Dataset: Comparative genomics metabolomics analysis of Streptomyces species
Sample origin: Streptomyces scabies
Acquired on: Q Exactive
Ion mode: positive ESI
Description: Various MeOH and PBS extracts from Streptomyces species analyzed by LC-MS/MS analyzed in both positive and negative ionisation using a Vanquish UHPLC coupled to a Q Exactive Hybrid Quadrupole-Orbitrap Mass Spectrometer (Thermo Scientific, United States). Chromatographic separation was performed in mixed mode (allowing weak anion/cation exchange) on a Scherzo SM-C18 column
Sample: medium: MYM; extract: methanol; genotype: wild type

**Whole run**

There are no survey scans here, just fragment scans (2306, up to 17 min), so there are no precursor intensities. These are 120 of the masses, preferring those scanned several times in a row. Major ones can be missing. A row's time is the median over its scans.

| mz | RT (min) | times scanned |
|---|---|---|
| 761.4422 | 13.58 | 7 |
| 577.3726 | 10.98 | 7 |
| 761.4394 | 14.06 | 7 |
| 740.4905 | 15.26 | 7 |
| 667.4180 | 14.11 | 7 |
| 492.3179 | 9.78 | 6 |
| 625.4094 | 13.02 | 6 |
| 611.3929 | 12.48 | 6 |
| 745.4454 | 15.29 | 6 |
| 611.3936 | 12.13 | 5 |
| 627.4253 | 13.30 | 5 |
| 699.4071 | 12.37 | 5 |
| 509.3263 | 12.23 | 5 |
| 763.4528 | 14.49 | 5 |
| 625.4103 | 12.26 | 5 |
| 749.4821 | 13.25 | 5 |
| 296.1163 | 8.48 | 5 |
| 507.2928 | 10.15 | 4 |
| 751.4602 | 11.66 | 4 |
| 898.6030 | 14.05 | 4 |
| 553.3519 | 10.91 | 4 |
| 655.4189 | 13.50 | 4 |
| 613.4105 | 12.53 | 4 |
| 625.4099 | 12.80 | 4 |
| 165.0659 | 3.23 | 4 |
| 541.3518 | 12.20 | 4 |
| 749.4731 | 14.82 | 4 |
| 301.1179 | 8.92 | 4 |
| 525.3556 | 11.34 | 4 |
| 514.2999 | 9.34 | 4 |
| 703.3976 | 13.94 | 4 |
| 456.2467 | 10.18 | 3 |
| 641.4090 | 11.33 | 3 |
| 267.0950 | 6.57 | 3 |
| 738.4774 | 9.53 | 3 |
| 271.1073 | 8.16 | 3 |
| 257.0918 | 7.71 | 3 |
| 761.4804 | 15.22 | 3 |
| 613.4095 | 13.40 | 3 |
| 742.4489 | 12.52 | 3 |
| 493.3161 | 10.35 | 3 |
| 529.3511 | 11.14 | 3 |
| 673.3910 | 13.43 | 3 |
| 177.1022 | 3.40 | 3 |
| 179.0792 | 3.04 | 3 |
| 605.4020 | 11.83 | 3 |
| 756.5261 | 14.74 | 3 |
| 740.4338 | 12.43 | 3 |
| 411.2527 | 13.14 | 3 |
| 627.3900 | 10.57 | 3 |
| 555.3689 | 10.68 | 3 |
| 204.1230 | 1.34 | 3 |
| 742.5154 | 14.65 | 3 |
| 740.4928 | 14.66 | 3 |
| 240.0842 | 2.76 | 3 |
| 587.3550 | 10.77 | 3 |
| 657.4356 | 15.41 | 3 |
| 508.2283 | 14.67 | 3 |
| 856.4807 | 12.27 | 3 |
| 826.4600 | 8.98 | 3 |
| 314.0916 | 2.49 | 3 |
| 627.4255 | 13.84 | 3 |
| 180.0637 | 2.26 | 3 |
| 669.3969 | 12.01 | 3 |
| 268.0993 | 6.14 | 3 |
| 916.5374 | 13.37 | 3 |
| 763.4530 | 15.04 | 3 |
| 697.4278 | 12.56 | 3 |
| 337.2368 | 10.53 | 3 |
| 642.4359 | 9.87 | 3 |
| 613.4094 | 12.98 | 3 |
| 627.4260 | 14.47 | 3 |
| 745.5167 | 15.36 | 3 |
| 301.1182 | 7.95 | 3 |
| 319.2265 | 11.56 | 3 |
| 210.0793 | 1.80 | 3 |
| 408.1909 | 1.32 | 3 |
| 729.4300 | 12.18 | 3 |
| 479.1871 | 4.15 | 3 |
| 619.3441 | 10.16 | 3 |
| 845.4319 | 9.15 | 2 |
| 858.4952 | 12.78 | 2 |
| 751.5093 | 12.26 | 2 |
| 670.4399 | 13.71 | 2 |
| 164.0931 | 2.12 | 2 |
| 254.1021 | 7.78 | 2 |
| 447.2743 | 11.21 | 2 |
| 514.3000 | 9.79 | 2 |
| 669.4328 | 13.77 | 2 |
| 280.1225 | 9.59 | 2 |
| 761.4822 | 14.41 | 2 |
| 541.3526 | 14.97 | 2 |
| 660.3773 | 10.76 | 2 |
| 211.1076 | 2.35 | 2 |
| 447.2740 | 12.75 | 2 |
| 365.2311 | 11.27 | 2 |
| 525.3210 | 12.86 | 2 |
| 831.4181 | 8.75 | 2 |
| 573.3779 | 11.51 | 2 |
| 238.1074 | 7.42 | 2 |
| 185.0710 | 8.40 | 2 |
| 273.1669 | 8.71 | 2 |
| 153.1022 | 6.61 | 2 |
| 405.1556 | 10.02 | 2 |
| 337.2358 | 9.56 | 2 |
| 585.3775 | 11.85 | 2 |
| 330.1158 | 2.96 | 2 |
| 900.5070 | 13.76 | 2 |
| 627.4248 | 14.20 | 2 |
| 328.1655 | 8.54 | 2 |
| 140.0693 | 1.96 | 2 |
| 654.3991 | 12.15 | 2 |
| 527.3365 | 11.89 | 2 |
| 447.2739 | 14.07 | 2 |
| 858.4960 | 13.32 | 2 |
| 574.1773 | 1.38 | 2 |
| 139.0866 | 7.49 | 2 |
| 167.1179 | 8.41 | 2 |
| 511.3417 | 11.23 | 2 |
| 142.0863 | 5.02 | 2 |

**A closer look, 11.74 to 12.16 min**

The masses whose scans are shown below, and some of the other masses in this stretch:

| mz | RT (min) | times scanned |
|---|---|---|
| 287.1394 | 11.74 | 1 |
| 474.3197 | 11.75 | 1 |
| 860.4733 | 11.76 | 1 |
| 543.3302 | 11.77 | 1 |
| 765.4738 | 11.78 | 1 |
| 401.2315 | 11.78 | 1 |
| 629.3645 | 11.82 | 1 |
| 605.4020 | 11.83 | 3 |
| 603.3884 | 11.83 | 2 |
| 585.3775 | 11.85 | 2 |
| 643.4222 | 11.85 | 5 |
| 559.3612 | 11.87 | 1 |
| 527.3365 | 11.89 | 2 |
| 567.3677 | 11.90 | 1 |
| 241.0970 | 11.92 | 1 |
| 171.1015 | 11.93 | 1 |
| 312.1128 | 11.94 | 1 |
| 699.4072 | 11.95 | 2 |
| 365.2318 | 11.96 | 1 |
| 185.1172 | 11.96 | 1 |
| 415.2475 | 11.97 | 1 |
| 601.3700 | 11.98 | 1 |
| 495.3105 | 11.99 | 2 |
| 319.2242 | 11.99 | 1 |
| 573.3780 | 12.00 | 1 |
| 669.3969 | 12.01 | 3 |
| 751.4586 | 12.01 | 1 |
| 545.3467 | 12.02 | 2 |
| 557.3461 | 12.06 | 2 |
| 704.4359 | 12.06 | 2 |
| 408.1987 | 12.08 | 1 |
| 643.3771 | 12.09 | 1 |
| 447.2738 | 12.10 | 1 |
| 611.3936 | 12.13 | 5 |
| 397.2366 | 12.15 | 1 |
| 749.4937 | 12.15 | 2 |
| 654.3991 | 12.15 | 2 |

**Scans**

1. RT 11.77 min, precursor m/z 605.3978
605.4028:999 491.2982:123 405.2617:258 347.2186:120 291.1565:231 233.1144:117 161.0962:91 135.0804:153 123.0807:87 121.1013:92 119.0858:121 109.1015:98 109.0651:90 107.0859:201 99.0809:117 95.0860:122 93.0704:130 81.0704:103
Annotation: Fragments with one fitting formula: 135.0804 C9H11O+, 123.0807 C8H11O+, 121.1013 C9H13+, 119.0858 C9H11+, 109.1015 C8H13+, 109.0651 C7H9O+, 107.0859 C8H11+, 99.0809 C6H11O+, 95.0860 C7H11+, 93.0704 C7H9+, 81.0704 C6H9+. No confident formula. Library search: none.

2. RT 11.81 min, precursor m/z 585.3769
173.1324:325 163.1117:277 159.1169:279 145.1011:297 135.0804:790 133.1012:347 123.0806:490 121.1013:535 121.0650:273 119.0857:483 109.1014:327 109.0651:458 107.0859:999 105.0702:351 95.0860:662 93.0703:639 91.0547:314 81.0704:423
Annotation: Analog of Alisol C monoacetate (CC(=O)OC(CC(C)C1=C2CC(O)C3C4(C)CCC(=O)C(C)(C)C4CCC3(C)C2(C)CC1=O)C1OC1(C)C); mass difference +56.0262, +C3H4O. That gives C35H52O7 ([M+H]+). The scaffold is a hypothesis.
Fragment ions: 173.1324 C13H17+ | 163.1117 C11H15O+ | 159.1169 C12H15+ | 145.1011 C11H13+ | 135.0804 C9H11O+ | 133.1012 C10H13+ | 123.0806 C8H11O+ | 121.1013 C9H13+ | 119.0857 C9H11+ | 109.1014 C8H13+ | 109.0651 C7H9O+ | 107.0859 C8H11+ | 105.0702 C8H9+ | 95.0860 C7H11+ | 93.0703 C7H9+ | 91.0547 C7H7+ | 81.0704 C6H9+

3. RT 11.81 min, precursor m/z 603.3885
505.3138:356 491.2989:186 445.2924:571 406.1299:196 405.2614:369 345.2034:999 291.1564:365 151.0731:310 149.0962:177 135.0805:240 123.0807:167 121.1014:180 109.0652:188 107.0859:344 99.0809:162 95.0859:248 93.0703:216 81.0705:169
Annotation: Tentative composition C35H55O8+. This ion alone may not settle the call.

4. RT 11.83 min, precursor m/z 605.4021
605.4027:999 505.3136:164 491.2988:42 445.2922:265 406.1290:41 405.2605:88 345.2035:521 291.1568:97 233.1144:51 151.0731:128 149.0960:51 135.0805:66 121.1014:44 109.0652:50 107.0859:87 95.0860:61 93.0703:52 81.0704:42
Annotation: Ion C33H58NaO8+, likely [M+Na]+ of C33H58O8; structure open.
Fragment ions: 605.4027 C33H58NaO8+ (precursor) | 505.3136 C27H46NaO7+ | 491.2988 C26H44NaO7+ | 445.2922 C25H42NaO5+ | 405.2605 C22H38NaO5+ | 345.2035 C19H30NaO4+ | 291.1568 C15H24NaO4+ | 233.1144 C12H18NaO3+ | 151.0731 C7H12NaO2+ | 149.0960 C10H13O+ | 135.0805 C9H11O+ | 121.1014 C9H13+ | 109.0652 C7H9O+ | 107.0859 C8H11+ | 95.0860 C7H11+ | 93.0703 C7H9+ | 81.0704 C6H9+

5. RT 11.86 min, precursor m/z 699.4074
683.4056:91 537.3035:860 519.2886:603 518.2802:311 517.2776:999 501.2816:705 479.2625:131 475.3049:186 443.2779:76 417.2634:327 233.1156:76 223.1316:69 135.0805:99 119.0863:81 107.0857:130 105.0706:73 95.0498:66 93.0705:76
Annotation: Ion C38H60NaO10+, likely [M+Na]+ of C38H60O10; structure open. This scan alone may not settle the call.
Fragment ions: 537.3035 C27H46NaO9+ | 517.2776 C27H42NaO8+ | 501.2816 C27H42NaO7+ | 479.2625 C24H40NaO8+ | 443.2779 C25H40NaO5+ | 417.2634 C25H37O5+ | 233.1156 C12H18NaO3+ | 223.1316 C11H20NaO3+ | 135.0805 C9H11O+ | 119.0863 C9H11+ | 107.0857 C8H11+ | 105.0706 C8H9+ | 95.0498 C6H7O+ | 93.0705 C7H9+

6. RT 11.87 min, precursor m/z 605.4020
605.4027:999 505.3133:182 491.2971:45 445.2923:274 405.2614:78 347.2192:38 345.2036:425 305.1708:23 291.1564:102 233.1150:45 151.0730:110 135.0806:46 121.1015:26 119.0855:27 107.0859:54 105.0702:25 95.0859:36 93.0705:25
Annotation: Ion C33H58NaO8+, likely [M+Na]+ of C33H58O8; structure open.
Fragment ions: 605.4027 C33H58NaO8+ (precursor) | 505.3133 C27H46NaO7+ | 445.2923 C25H42NaO5+ | 405.2614 C22H38NaO5+ | 347.2192 C19H32NaO4+ | 345.2036 C19H30NaO4+ | 291.1564 C15H24NaO4+ | 233.1150 C12H18NaO3+ | 151.0730 C7H12NaO2+ | 135.0806 C9H11O+ | 121.1015 C9H13+ | 119.0855 C9H11+ | 107.0859 C8H11+ | 105.0702 C8H9+ | 95.0859 C7H11+ | 93.0705 C7H9+

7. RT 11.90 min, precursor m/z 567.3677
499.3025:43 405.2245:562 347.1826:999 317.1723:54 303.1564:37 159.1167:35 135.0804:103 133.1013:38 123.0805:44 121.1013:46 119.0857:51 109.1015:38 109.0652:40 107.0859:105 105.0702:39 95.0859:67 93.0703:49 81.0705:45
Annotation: Ion formula C35H51O6+; adduct and structure open. This ion alone may not settle the call.

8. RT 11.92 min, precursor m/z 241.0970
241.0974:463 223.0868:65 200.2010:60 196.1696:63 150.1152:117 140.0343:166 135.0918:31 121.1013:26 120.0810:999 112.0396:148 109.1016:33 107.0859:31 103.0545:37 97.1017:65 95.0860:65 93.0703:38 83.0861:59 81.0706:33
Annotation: Tentative composition C14H13N2O2+.
Fragment ions: 241.0974 C14H13N2O2+ (precursor) | 223.0868 C14H11N2O+ (loss of H2O) | 120.0810 C8H10N+ | 112.0396 C5H6NO2+
Candidates for C14H14N2O3 [M+H-H2O]+, with the chance of each: O=C(Nc1ccc(CCO)cc1)c1ncccc1O, p=0.10 | 3-hydroxy-N-(2-hydroxy-2-phenylethyl)pyridine-2-carboxamide, O=C(NCC(O)c1ccccc1)c1ncccc1O, p=0.05 | not listed, p=0.85

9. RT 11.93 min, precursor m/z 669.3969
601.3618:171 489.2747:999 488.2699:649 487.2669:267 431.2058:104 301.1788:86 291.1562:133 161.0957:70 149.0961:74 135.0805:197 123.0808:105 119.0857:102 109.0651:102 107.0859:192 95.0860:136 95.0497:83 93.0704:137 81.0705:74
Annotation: Fragments with one fitting formula: 149.0961 C10H13O+, 135.0805 C9H11O+, 123.0808 C8H11O+, 119.0857 C9H11+, 109.0651 C7H9O+, 107.0859 C8H11+, 95.0860 C7H11+, 95.0497 C6H7O+, 93.0704 C7H9+. No confident formula. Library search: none.

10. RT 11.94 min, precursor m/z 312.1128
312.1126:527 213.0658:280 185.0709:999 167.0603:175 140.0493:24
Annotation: Ion C20H14N3O+, likely [M+H]+ of C20H13N3O; structure open.
Fragment ions: 312.1126 C20H14N3O+ (precursor) | 185.0709 C11H9N2O+ | 167.0603 C11H7N2+
Candidates for C20H13N3O [M+H]+, with the chance of each: (1H-Indol-3-yl)(9H-pyrido[3,4-b]indol-1-yl)methanone, O=C(c1c[nH]c2ccccc12)c1nccc2c1[nH]c1ccccc12, p=0.16 | Marinoquinoline F, O=C(c1c[nH]c2ccccc12)c1nc2ccccc2c2cc[nH]c12, p=0.10 | not listed, p=0.74

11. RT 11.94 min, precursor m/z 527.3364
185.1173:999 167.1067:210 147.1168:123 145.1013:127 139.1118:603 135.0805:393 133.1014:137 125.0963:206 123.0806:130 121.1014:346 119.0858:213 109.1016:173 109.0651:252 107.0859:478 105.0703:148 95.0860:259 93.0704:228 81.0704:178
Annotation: Ion formula C32H47O6+; adduct and structure open.
Fragment ions: 185.1173 C10H17O3+ | 167.1067 C10H15O2+ | 147.1168 C11H15+ | 145.1013 C11H13+ | 139.1118 C9H15O+ | 135.0805 C9H11O+ | 133.1014 C10H13+ | 125.0963 C8H13O+ | 123.0806 C8H11O+ | 121.1014 C9H13+ | 119.0858 C9H11+ | 109.1016 C8H13+ | 109.0651 C7H9O+ | 107.0859 C8H11+ | 105.0703 C8H9+ | 95.0860 C7H11+ | 93.0704 C7H9+ | 81.0704 C6H9+

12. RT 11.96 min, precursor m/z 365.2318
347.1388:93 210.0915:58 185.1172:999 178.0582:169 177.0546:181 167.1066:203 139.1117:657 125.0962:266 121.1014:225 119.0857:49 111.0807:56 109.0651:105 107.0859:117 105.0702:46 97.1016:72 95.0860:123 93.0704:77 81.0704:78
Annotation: Ion formula C21H33O5+; adduct and structure open. This scan alone may not settle the call.
Fragment ions: 185.1172 C10H17O3+ | 177.0546 C10H9O3+ | 167.1066 C10H15O2+ | 139.1117 C9H15O+ | 125.0962 C8H13O+ | 121.1014 C9H13+ | 119.0857 C9H11+ | 111.0807 C7H11O+ | 109.0651 C7H9O+ | 107.0859 C8H11+ | 105.0702 C8H9+ | 97.1016 C7H13+ | 95.0860 C7H11+ | 93.0704 C7H9+ | 81.0704 C6H9+

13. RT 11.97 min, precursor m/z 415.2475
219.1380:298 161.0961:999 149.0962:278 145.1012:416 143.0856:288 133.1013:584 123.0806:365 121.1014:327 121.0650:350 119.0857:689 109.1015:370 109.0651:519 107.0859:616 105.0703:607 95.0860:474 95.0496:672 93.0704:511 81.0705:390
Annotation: Ion formula C25H35O5+; adduct and structure open.
Fragment ions: 219.1380 C14H19O2+ | 161.0961 C11H13O+ | 149.0962 C10H13O+ | 145.1012 C11H13+ | 143.0856 C11H11+ | 133.1013 C10H13+ | 123.0806 C8H11O+ | 121.1014 C9H13+ | 121.0650 C8H9O+ | 119.0857 C9H11+ | 109.1015 C8H13+ | 109.0651 C7H9O+ | 107.0859 C8H11+ | 105.0703 C8H9+ | 95.0860 C7H11+ | 95.0496 C6H7O+ | 93.0704 C7H9+ | 81.0705 C6H9+

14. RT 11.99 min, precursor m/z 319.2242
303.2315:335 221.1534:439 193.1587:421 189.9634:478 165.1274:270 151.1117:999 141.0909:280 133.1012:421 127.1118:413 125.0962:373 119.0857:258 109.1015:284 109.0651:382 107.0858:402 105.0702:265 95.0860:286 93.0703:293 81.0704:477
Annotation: Ion formula C18H32NaO3+; adduct and structure open. This ion alone may not settle the call.
Fragment ions: 221.1534 C14H21O2+ | 193.1587 C13H21O+ | 165.1274 C11H17O+ | 151.1117 C10H15O+ | 141.0909 C8H13O2+ | 133.1012 C10H13+ | 127.1118 C8H15O+ | 125.0962 C8H13O+ | 119.0857 C9H11+ | 109.1015 C8H13+ | 109.0651 C7H9O+ | 107.0858 C8H11+ | 105.0702 C8H9+ | 95.0860 C7H11+ | 93.0703 C7H9+ | 81.0704 C6H9+

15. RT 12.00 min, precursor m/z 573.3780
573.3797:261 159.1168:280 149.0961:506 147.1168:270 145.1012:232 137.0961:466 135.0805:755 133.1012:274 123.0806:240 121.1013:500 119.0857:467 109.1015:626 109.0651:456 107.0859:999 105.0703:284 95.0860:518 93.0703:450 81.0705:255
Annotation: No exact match. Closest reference: alisol A 24-acetate, CC(=O)OC(C(O)CC(C)C1=C2CC(O)C3C4(C)CCC(=O)C(C)(C)C4CCC3(C)C2(C)CC1)C(C)(C)O ([M+H-H2O]+ 515.3731), shifted by +58.0055 (+C2H2O2). Ion formula C34H53O7+. The scaffold is a hypothesis.
Fragment ions: 573.3797 C34H53O7+ (precursor) | 159.1168 C12H15+ | 149.0961 C10H13O+ | 147.1168 C11H15+ | 145.1012 C11H13+ | 137.0961 C9H13O+ | 135.0805 C9H11O+ | 133.1012 C10H13+ | 123.0806 C8H11O+ | 121.1013 C9H13+ | 119.0857 C9H11+ | 109.1015 C8H13+ | 109.0651 C7H9O+ | 107.0859 C8H11+ | 105.0703 C8H9+ | 95.0860 C7H11+ | 93.0703 C7H9+ | 81.0705 C6H9+

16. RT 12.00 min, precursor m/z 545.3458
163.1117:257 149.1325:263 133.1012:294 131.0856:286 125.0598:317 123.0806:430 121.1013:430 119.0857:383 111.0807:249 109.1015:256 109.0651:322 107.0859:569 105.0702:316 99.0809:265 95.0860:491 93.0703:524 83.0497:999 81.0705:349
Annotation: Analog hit: Cucurbitacin IIb | CC(C)(O)CCC(=O)C(C)(O)C1C(O)CC2(C)C3CC=C4C(CC(O)C(O)C4(C)C)C3(C)C(=O)CC12C | [M+H-H2O]+ | delta +42.0106 | +C2H2O. Ion formula C32H49O7+. The scaffold is a hypothesis.
Fragment ions: 163.1117 C11H15O+ | 133.1012 C10H13+ | 131.0856 C10H11+ | 125.0598 C7H9O2+ | 123.0806 C8H11O+ | 121.1013 C9H13+ | 119.0857 C9H11+ | 111.0807 C7H11O+ | 109.1015 C8H13+ | 109.0651 C7H9O+ | 107.0859 C8H11+ | 105.0702 C8H9+ | 95.0860 C7H11+ | 93.0703 C7H9+ | 83.0497 C5H7O+ | 81.0705 C6H9+

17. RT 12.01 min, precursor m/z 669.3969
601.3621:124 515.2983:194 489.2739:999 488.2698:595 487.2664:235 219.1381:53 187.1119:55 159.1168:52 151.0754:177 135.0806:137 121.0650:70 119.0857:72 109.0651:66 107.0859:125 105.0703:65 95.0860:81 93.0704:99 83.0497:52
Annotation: Fragments with one fitting formula: 159.1168 C12H15+, 135.0806 C9H11O+, 121.0650 C8H9O+, 119.0857 C9H11+, 109.0651 C7H9O+, 107.0859 C8H11+, 105.0703 C8H9+, 95.0860 C7H11+, 93.0704 C7H9+, 83.0497 C5H7O+. No confident formula. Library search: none.

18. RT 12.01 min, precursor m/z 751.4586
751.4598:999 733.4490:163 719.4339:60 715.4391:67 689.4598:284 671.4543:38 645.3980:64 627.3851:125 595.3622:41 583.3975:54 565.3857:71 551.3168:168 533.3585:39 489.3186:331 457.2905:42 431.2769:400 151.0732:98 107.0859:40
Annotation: Tentative composition C39H68NaO12+.
Fragment ions: 751.4598 C39H68NaO12+ (precursor) | 733.4490 C39H66NaO11+ (loss of H2O) | 719.4339 C38H64NaO11+ (loss of CH4O) | 689.4598 C38H66NaO9+ (loss of CH2O3) | 645.3980 C35H58NaO9+ | 595.3622 C36H51O7+ | 583.3975 C34H56NaO6+ | 489.3186 C27H46NaO6+ | 431.2769 C24H40NaO5+ | 151.0732 C7H12NaO2+ | 107.0859 C8H11+
Candidates for C39H68O12 [M+Na]+, with the chance of each: CCC1(C2OC(C3OC(CO)(OCCOC)C(C)CC3C)CC2C)CCC(C2(C)CCC3(CC(O)C(C)C(C(C)C(OC)C(C)C(=O)O)O3)O2)O1, p=0.10 | not listed, p=0.90

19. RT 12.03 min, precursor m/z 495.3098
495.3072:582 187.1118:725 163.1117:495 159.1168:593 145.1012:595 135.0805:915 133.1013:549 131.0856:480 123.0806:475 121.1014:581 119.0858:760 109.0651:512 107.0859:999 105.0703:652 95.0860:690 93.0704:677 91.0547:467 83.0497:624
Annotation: Tentative formulas, best first: C31H43O5+, score 0.78; C23H47N2O7S+, score 0.13. If C31H43O5+: assigned ions: 187.1118 C13H15O+, 163.1117 C11H15O+, 159.1168 C12H15+, 145.1012 C11H13+, 135.0805 C9H11O+, 133.1013 C10H13+, 131.0856 C10H11+, 123.0806 C8H11O+, 121.1014 C9H13+, 119.0858 C9H11+, 109.0651 C7H9O+, 107.0859 C8H11+, 105.0703 C8H9+, 95.0860 C7H11+, 93.0704 C7H9+, 91.0547 C7H7+, 83.0497 C5H7O+. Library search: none.

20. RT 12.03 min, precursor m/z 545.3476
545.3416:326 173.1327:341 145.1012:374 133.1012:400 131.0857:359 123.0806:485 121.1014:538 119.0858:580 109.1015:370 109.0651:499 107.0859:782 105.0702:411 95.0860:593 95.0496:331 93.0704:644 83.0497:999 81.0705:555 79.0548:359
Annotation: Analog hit: Alisol C monoacetate | CC(=O)OC(CC(C)C1=C2CC(O)C3C4(C)CCC(=O)C(C)(C)C4CCC3(C)C2(C)CC1=O)C1OC1(C)C | [M+H]+ | delta +15.9949 | +O. Ion C32H49O7+, neutral C32H48O7. The formula is firmer than the structure.
Fragment ions: 545.3416 C32H49O7+ (precursor) | 173.1327 C13H17+ | 145.1012 C11H13+ | 133.1012 C10H13+ | 131.0857 C10H11+ | 123.0806 C8H11O+ | 121.1014 C9H13+ | 119.0858 C9H11+ | 109.1015 C8H13+ | 109.0651 C7H9O+ | 107.0859 C8H11+ | 105.0702 C8H9+ | 95.0860 C7H11+ | 93.0704 C7H9+ | 83.0497 C5H7O+ | 81.0705 C6H9+

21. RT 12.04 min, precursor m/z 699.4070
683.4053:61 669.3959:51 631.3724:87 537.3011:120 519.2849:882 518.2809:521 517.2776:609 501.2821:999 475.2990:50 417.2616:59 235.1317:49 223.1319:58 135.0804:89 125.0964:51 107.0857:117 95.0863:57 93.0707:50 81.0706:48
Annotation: Ion C38H60NaO10+, likely [M+Na]+ of C38H60O10; structure open.
Fragment ions: 517.2776 C27H42NaO8+ | 501.2821 C27H42NaO7+ | 417.2616 C23H38NaO5+ | 235.1317 C12H20NaO3+ | 135.0804 C9H11O+ | 125.0964 C8H13O+ | 107.0857 C8H11+ | 95.0863 C7H11+ | 93.0707 C7H9+ | 81.0706 C6H9+

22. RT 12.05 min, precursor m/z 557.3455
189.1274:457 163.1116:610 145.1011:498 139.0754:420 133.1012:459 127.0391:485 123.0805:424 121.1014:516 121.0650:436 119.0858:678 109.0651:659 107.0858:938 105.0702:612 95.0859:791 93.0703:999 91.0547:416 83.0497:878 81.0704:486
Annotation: Ion formula C33H49O7+; adduct and structure open.
Fragment ions: 189.1274 C13H17O+ | 163.1116 C11H15O+ | 145.1011 C11H13+ | 139.0754 C8H11O2+ | 133.1012 C10H13+ | 127.0391 C6H7O3+ | 123.0805 C8H11O+ | 121.1014 C9H13+ | 121.0650 C8H9O+ | 119.0858 C9H11+ | 109.0651 C7H9O+ | 107.0858 C8H11+ | 105.0702 C8H9+ | 95.0859 C7H11+ | 93.0703 C7H9+ | 91.0547 C7H7+ | 83.0497 C5H7O+ | 81.0704 C6H9+

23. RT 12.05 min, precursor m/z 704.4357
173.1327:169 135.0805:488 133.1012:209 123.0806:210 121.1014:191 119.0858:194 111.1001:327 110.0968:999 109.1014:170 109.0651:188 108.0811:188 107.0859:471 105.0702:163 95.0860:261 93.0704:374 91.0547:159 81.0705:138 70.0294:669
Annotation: Tentative composition C39H62NO10+.
Fragment ions: 173.1327 C13H17+ | 135.0805 C9H11O+ | 133.1012 C10H13+ | 123.0806 C8H11O+ | 121.1014 C9H13+ | 119.0858 C9H11+ | 110.0968 C7H12N+ | 109.1014 C8H13+ | 109.0651 C7H9O+ | 108.0811 C7H10N+ | 107.0859 C8H11+ | 105.0702 C8H9+ | 95.0860 C7H11+ | 93.0704 C7H9+ | 91.0547 C7H7+ | 81.0705 C6H9+ | 70.0294 C3H4NO+

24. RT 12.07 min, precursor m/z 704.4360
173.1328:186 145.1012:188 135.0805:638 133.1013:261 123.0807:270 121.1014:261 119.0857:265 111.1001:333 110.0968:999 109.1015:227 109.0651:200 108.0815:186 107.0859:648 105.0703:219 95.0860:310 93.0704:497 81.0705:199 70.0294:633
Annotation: Tentative composition C39H62NO10+.
Fragment ions: 173.1328 C13H17+ | 145.1012 C11H13+ | 135.0805 C9H11O+ | 133.1013 C10H13+ | 123.0807 C8H11O+ | 121.1014 C9H13+ | 119.0857 C9H11+ | 110.0968 C7H12N+ | 109.1015 C8H13+ | 109.0651 C7H9O+ | 108.0815 C7H10N+ | 107.0859 C8H11+ | 105.0703 C8H9+ | 95.0860 C7H11+ | 93.0704 C7H9+ | 81.0705 C6H9+ | 70.0294 C3H4NO+

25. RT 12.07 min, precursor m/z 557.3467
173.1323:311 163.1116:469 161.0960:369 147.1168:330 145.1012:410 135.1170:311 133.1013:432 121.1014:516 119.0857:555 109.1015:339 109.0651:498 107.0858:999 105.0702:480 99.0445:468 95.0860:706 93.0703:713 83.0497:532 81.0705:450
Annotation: Ion formula C33H49O7+; adduct and structure open.
Fragment ions: 173.1323 C13H17+ | 163.1116 C11H15O+ | 161.0960 C11H13O+ | 147.1168 C11H15+ | 145.1012 C11H13+ | 135.1170 C10H15+ | 133.1013 C10H13+ | 121.1014 C9H13+ | 119.0857 C9H11+ | 109.1015 C8H13+ | 109.0651 C7H9O+ | 107.0858 C8H11+ | 105.0702 C8H9+ | 99.0445 C5H7O2+ | 95.0860 C7H11+ | 93.0703 C7H9+ | 83.0497 C5H7O+ | 81.0705 C6H9+

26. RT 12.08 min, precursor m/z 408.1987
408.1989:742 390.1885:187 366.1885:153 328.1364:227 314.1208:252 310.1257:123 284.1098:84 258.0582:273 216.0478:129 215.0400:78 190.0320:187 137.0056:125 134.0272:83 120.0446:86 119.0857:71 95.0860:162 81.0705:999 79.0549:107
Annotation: Mass differences fit H2O to 390.1885, C2H2O to 366.1885. Fragments with one fitting formula: 119.0857 C9H11+, 95.0860 C7H11+. No confident formula. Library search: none.

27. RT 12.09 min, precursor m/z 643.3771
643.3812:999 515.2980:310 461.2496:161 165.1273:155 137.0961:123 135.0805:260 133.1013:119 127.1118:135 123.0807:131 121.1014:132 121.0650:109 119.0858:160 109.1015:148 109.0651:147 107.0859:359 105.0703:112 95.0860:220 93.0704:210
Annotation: Fragments with one fitting formula: 165.1273 C11H17O+, 137.0961 C9H13O+, 135.0805 C9H11O+, 133.1013 C10H13+, 127.1118 C8H15O+, 123.0807 C8H11O+, 121.1014 C9H13+, 121.0650 C8H9O+, 119.0858 C9H11+, 109.1015 C8H13+, 109.0651 C7H9O+, 107.0859 C8H11+, 105.0703 C8H9+, 95.0860 C7H11+, 93.0704 C7H9+. No confident formula. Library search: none.

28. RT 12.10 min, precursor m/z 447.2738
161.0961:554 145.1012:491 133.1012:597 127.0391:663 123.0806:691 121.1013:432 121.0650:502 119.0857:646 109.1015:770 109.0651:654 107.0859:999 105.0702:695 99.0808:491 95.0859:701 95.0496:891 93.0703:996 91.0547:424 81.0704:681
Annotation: Tentative composition C26H39O6+.
Fragment ions: 161.0961 C11H13O+ | 145.1012 C11H13+ | 133.1012 C10H13+ | 127.0391 C6H7O3+ | 123.0806 C8H11O+ | 121.1013 C9H13+ | 121.0650 C8H9O+ | 119.0857 C9H11+ | 109.1015 C8H13+ | 109.0651 C7H9O+ | 107.0859 C8H11+ | 105.0702 C8H9+ | 99.0808 C6H11O+ | 95.0859 C7H11+ | 95.0496 C6H7O+ | 93.0703 C7H9+ | 91.0547 C7H7+ | 81.0704 C6H9+

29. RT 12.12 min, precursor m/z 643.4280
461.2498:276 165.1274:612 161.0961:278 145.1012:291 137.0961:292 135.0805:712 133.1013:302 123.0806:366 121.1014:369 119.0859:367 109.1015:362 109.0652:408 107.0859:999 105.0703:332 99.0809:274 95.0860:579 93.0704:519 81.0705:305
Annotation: Fragments with one fitting formula: 165.1274 C11H17O+, 145.1012 C11H13+, 137.0961 C9H13O+, 135.0805 C9H11O+, 133.1013 C10H13+, 123.0806 C8H11O+, 121.1014 C9H13+, 119.0859 C9H11+, 109.1015 C8H13+, 109.0652 C7H9O+, 107.0859 C8H11+, 105.0703 C8H9+, 99.0809 C6H11O+, 95.0860 C7H11+, 93.0704 C7H9+. Tentative formulas, best first: C32H59N4O9+, score 0.21; C31H63O13+, score 0.11. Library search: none.

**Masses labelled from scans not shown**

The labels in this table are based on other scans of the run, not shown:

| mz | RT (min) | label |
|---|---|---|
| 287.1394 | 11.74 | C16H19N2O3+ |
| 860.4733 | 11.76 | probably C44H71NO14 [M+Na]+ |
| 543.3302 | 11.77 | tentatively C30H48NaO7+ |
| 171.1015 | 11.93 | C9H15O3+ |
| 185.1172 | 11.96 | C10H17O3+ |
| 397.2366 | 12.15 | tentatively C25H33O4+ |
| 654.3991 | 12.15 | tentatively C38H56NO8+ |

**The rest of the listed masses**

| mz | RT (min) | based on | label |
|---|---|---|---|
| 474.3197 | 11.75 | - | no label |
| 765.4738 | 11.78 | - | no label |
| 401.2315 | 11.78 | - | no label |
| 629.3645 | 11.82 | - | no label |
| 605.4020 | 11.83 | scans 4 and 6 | probably C33H58O8 [M+Na]+ |
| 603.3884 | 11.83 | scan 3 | tentatively C35H55O8+ |
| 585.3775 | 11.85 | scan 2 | probably C35H52O7 [M+H]+ |
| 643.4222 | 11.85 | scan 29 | no label |
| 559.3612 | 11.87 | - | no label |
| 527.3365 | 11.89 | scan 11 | C32H47O6+ |
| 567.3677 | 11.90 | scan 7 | probably C35H51O6+ |
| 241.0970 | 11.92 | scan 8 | tentatively C14H13N2O2+ |
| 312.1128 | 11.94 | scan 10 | probably C20H13N3O [M+H]+ |
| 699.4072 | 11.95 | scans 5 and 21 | probably C38H60O10 [M+Na]+ |
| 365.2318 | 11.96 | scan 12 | probably C21H33O5+ |
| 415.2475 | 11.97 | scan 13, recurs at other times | C25H35O5+ (perhaps background, or a peak's tail) |
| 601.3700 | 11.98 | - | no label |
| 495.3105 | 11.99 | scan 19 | no label |
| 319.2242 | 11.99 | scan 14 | probably C18H32NaO3+ |
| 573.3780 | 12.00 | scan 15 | C34H53O7+ |
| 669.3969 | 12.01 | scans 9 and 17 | no label |
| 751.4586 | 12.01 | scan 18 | tentatively C39H68NaO12+ |
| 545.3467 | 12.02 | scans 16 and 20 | probably C32H48O7 [M+H]+ |
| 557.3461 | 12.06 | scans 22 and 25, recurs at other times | C33H49O7+ (perhaps background, or a peak's tail) |
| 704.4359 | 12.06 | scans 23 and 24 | tentatively C39H62NO10+ |
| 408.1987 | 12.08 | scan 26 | no label |
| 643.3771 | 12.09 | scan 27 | no label |
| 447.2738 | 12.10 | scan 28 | tentatively C26H39O6+ |
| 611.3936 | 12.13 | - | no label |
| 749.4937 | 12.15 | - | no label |